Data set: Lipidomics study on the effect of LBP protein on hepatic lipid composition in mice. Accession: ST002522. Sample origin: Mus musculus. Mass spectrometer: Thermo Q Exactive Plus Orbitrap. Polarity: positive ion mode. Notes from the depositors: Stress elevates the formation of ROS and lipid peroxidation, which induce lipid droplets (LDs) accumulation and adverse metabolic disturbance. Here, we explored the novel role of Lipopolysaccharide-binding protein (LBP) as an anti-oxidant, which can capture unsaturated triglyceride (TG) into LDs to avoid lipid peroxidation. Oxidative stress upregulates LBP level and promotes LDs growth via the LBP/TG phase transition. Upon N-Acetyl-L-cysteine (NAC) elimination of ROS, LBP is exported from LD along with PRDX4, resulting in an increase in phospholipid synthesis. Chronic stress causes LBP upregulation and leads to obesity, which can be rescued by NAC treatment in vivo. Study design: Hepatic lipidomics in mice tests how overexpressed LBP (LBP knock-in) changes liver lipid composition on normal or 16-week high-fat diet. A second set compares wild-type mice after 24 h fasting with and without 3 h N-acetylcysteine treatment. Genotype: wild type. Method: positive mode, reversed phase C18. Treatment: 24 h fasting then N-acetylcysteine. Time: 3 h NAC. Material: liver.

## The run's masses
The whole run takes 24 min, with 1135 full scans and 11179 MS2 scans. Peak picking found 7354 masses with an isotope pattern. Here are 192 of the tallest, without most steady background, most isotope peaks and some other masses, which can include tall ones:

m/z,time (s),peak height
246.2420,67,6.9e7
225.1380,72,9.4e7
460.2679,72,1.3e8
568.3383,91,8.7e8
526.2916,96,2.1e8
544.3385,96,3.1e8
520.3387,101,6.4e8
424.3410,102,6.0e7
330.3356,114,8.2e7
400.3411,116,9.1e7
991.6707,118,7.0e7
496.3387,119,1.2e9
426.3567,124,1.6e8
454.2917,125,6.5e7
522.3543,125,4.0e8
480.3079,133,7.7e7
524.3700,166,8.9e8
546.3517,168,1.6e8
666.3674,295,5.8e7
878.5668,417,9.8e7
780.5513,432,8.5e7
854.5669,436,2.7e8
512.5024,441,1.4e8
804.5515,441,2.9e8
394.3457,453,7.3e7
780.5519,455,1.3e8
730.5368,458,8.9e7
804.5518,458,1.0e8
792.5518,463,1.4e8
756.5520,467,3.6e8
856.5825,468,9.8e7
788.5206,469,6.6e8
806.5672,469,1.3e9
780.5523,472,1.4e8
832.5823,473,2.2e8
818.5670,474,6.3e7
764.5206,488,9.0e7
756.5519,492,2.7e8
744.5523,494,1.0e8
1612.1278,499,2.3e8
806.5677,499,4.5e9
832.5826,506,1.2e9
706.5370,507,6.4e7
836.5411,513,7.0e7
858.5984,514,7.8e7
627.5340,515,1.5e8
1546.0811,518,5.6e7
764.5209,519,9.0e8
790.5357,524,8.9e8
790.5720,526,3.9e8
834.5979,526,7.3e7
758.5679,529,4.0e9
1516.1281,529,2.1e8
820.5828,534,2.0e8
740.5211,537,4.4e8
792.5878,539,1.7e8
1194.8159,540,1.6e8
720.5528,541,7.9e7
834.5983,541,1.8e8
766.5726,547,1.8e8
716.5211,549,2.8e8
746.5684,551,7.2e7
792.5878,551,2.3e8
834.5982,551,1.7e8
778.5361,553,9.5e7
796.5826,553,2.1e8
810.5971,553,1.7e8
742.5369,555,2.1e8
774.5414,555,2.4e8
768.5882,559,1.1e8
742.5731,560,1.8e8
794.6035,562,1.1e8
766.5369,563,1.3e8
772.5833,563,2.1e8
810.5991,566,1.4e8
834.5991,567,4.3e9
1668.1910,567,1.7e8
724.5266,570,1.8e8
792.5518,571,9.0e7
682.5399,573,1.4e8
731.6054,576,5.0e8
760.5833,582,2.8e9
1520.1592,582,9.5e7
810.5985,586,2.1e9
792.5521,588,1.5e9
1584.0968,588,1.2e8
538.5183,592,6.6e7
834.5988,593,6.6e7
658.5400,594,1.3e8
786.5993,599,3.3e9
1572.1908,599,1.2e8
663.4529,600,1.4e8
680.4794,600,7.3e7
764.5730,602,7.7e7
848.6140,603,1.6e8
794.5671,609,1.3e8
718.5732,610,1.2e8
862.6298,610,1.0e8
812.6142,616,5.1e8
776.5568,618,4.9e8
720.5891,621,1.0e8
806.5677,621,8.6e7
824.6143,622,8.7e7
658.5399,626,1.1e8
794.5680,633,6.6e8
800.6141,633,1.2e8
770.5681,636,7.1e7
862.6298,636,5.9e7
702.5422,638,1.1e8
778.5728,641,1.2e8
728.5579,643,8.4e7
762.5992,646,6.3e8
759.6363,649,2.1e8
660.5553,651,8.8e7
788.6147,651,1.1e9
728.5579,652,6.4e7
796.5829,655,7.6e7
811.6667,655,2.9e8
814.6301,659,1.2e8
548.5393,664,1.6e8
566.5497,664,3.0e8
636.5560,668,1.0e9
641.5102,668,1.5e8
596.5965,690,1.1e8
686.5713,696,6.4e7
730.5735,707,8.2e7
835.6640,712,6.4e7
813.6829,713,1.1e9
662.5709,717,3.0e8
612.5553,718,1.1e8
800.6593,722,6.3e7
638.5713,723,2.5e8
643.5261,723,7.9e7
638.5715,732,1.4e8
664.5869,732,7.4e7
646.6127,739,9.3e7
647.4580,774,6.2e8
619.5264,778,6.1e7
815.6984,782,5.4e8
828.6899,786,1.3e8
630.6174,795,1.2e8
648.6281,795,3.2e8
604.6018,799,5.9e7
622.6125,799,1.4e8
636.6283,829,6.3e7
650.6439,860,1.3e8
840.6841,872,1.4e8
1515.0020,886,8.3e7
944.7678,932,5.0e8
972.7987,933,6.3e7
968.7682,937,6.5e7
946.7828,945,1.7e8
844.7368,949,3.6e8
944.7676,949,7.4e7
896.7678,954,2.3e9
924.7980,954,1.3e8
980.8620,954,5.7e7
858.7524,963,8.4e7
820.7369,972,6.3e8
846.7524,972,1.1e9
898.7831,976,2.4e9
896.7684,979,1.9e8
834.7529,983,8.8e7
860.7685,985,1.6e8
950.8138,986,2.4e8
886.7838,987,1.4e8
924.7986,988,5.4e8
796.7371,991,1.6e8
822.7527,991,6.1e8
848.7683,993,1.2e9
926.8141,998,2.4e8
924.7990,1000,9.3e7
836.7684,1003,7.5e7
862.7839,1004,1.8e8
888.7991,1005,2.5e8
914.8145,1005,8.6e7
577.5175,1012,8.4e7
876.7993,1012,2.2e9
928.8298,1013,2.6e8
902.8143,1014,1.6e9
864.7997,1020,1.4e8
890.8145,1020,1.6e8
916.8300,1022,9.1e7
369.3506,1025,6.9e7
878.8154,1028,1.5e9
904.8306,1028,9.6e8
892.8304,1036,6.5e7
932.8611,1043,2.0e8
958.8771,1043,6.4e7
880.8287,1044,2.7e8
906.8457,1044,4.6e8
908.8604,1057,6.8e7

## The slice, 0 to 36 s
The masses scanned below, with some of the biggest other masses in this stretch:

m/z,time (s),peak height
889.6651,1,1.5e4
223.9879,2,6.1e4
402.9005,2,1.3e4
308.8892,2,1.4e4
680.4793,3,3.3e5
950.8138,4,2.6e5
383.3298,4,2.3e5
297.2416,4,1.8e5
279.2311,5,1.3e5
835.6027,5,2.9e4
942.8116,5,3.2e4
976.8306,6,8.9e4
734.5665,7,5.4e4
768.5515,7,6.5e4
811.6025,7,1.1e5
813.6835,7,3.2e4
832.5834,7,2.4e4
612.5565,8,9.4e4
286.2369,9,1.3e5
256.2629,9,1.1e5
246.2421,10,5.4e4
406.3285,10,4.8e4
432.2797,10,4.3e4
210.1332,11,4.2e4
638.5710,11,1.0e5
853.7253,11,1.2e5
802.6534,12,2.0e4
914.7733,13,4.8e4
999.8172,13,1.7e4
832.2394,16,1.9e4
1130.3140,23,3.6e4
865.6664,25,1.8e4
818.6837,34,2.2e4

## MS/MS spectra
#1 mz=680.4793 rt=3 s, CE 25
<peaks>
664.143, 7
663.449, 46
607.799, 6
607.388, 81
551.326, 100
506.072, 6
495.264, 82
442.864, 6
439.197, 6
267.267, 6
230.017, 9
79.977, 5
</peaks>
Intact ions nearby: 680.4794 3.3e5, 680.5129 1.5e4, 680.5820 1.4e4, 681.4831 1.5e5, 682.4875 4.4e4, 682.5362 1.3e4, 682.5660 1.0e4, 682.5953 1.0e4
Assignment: The ion is C42H67NO4P+. Another ion of the same compound would help confirm this.

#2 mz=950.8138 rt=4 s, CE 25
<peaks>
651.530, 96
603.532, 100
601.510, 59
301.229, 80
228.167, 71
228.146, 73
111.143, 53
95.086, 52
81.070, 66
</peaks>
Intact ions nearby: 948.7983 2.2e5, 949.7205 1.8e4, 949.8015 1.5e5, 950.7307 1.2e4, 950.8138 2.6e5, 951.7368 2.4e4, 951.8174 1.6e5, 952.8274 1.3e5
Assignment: Ion formula probably C61H108NO6+.

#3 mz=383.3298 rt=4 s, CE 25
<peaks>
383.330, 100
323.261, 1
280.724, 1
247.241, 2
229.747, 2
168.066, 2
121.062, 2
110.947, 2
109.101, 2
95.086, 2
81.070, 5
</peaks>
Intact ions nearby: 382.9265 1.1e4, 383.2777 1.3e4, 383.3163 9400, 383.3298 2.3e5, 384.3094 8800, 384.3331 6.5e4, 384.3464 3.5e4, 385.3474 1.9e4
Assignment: Ion formula probably C27H43O+. Confidence 0.78.
Peak formulas, by exact mass: 81.070 C6H9+ | 95.086 C7H11+ | 109.101 C8H13+ | 247.241 C18H31+ | 383.330 C27H43O+ precursor
Structure candidates, most likely first: 3,5-cholestadien-7-one, CC(C)CCCC(C)C1CCC2C3C(=O)C=C4C=CCCC4(C)C3CCC12C as [M+H]+, p=0.22 | 7-Oxocholesterol, CC(C)CCCC(C)C1CCC2C3C(=O)C=C4CC(O)CCC4(C)C3CCC12C as [M+H-H2O]+, p=0.11 | CC(C)CCCC(C)C1CCC2C3C(C=O)=C4C=CCCC4(C)C3CCC12C as [M+H]+, p=0.08 | something else, p=0.59

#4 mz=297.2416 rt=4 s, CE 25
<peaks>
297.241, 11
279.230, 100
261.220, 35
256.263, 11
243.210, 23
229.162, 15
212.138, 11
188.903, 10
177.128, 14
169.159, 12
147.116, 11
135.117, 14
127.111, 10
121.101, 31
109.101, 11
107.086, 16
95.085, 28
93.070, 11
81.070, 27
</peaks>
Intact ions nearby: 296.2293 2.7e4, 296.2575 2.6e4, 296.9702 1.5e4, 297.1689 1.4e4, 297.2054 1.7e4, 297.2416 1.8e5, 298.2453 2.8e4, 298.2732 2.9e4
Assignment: The ion is C18H33O3+. A better scan would help confirm this.

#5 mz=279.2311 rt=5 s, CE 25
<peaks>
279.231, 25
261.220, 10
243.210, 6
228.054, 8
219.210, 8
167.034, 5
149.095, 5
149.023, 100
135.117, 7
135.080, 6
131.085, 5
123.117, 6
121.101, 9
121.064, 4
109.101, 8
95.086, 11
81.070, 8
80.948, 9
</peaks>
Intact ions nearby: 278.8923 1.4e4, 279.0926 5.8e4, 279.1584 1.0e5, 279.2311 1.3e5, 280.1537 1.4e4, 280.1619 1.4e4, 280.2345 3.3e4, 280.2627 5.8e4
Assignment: Ion C18H31O2+, likely [M+H]+ of C18H30O2; structure open. The spectrum may be mixed.

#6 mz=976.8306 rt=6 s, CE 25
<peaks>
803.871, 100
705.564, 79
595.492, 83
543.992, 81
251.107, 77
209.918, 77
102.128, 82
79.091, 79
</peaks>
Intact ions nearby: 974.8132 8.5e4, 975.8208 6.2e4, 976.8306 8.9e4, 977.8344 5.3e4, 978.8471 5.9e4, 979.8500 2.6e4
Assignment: Ion formula probably C63H110NO6+.

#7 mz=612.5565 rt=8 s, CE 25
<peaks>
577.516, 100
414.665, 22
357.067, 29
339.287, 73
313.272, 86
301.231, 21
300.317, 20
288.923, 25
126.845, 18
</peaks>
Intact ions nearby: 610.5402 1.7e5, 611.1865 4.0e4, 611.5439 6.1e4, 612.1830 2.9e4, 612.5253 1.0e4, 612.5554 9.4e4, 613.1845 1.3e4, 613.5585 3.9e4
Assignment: The ion is C37H74NO5+. A better scan would help confirm this.

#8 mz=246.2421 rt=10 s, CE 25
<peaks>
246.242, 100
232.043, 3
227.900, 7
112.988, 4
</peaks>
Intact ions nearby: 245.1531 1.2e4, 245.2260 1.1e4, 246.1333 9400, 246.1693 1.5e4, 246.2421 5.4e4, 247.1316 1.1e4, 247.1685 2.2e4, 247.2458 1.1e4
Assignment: Ion formula probably C14H32NO2+.

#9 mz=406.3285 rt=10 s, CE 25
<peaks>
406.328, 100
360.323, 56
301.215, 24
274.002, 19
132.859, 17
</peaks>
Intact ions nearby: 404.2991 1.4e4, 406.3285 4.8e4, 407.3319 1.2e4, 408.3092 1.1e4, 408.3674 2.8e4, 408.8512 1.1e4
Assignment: Ion formula probably C23H45NNaO3+. Another ion of the same compound would help confirm this.

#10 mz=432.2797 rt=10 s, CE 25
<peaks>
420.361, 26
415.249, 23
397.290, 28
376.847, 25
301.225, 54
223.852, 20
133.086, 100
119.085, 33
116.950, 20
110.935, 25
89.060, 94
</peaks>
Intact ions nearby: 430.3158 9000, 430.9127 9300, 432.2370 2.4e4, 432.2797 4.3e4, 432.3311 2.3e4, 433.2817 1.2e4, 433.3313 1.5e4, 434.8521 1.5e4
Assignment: Ion formula probably C18H42NO10+. A better scan would help confirm this. Confidence 0.69. The spectrum may be mixed.
Peak formulas, by exact mass: 89.060 C4H9O2+ | 119.085 C9H11+ | 133.086 C6H13O3+

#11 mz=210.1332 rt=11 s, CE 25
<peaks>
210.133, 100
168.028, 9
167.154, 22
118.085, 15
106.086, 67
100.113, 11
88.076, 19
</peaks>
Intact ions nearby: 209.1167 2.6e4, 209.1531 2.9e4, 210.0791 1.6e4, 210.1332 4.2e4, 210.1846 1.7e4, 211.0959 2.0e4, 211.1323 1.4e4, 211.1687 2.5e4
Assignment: [M+H]+ of C8H19NO5; a weak lead is bis-tris, OCCN(CCO)C(CO)(CO)CO or something close to it. Confidence 0.64. Class: Organonitrogen compounds. The spectrum may be mixed.
Peak formulas, by exact mass: 88.076 C4H10NO+ | 100.113 C6H14N+ | 106.086 C4H12NO2+ | 118.085 C5H12NO2+ loss of C3H8O3 | 210.133 C8H20NO5+ precursor
Structure candidates for C8H19NO5 [M+H]+, most likely first: bis-tris, OCCN(CCO)C(CO)(CO)CO, p=0.40 | something else, p=0.60

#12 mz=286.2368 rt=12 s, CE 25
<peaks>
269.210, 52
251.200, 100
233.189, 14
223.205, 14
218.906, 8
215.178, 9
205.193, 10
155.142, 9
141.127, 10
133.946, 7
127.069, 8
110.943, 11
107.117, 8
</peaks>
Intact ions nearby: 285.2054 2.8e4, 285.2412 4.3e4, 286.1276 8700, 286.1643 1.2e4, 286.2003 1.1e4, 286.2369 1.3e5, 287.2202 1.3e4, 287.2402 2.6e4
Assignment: Ion C16H32NO3+, likely [M+NH4]+ of C16H28O3; structure open. Confidence 0.84.
Peak formulas, by exact mass: 141.127 C9H17O+ | 155.142 C10H19O+ | 223.205 C15H27O+ loss of CH5NO2 | 233.189 C16H25O+ loss of 2 H2O + NH3 | 251.200 C16H27O2+ loss of H2O + NH3

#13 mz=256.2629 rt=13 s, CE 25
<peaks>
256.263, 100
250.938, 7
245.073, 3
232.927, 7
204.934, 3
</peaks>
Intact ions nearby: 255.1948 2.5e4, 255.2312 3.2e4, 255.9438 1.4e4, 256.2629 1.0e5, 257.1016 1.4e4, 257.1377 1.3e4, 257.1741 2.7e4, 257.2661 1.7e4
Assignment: Ion formula probably C16H34NO+.

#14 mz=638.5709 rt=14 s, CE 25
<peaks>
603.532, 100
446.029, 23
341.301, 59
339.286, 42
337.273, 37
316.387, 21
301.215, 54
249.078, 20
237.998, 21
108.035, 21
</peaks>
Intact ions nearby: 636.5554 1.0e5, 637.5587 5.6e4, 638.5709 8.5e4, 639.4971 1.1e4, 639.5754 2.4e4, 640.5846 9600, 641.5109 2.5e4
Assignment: The ion is C39H76NO5+.

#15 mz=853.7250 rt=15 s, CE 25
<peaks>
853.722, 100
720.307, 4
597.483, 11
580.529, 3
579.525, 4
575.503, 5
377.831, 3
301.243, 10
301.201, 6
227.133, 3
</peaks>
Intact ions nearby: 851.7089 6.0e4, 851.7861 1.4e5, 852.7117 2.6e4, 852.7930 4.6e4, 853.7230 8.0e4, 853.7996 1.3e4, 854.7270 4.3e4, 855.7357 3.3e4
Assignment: The ion is C53H98NaO6+. Another ion of the same compound would help confirm this.

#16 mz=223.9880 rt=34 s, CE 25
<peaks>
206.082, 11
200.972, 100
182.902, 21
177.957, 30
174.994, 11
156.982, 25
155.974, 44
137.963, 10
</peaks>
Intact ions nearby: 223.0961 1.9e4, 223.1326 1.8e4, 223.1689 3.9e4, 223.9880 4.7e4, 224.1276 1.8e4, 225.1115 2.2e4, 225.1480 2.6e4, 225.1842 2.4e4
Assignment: Likely inorganic or metal-containing ion. Confidence 0.80.

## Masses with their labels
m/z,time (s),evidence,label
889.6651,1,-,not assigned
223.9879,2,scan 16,probably an inorganic or metal-containing ion
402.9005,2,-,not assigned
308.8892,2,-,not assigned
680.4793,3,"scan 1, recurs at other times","probably C42H67NO4P+ (perhaps background, or a peak's tail)"
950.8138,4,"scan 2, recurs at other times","tentatively C61H108NO6+ (perhaps background, or a peak's tail)"
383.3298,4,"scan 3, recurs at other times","tentatively C27H43O+ (perhaps background, or a peak's tail)"
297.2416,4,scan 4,probably C18H33O3+
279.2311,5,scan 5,probably C18H30O2 [M+H]+ (the spectrum may be mixed)
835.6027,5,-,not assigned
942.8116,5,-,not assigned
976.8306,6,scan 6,tentatively C63H110NO6+
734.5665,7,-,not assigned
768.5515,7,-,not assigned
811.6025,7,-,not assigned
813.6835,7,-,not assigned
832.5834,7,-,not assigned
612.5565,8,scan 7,probably C37H74NO5+
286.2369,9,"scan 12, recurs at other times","probably C16H28O3 [M+NH4]+ (perhaps background, or a peak's tail)"
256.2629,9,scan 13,tentatively C16H34NO+
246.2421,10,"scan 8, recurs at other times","tentatively C14H32NO2+ (perhaps background, or a peak's tail)"
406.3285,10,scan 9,tentatively C23H45NNaO3+
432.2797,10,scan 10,tentatively C18H42NO10+ (the spectrum may be mixed)
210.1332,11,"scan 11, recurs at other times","tentatively bis-tris or an isomer, C8H19NO5 [M+H]+ (the spectrum may be mixed), usually a lab contaminant (perhaps background, or a peak's tail)"
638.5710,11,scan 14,probably C39H76NO5+
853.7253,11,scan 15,probably C53H98NaO6+
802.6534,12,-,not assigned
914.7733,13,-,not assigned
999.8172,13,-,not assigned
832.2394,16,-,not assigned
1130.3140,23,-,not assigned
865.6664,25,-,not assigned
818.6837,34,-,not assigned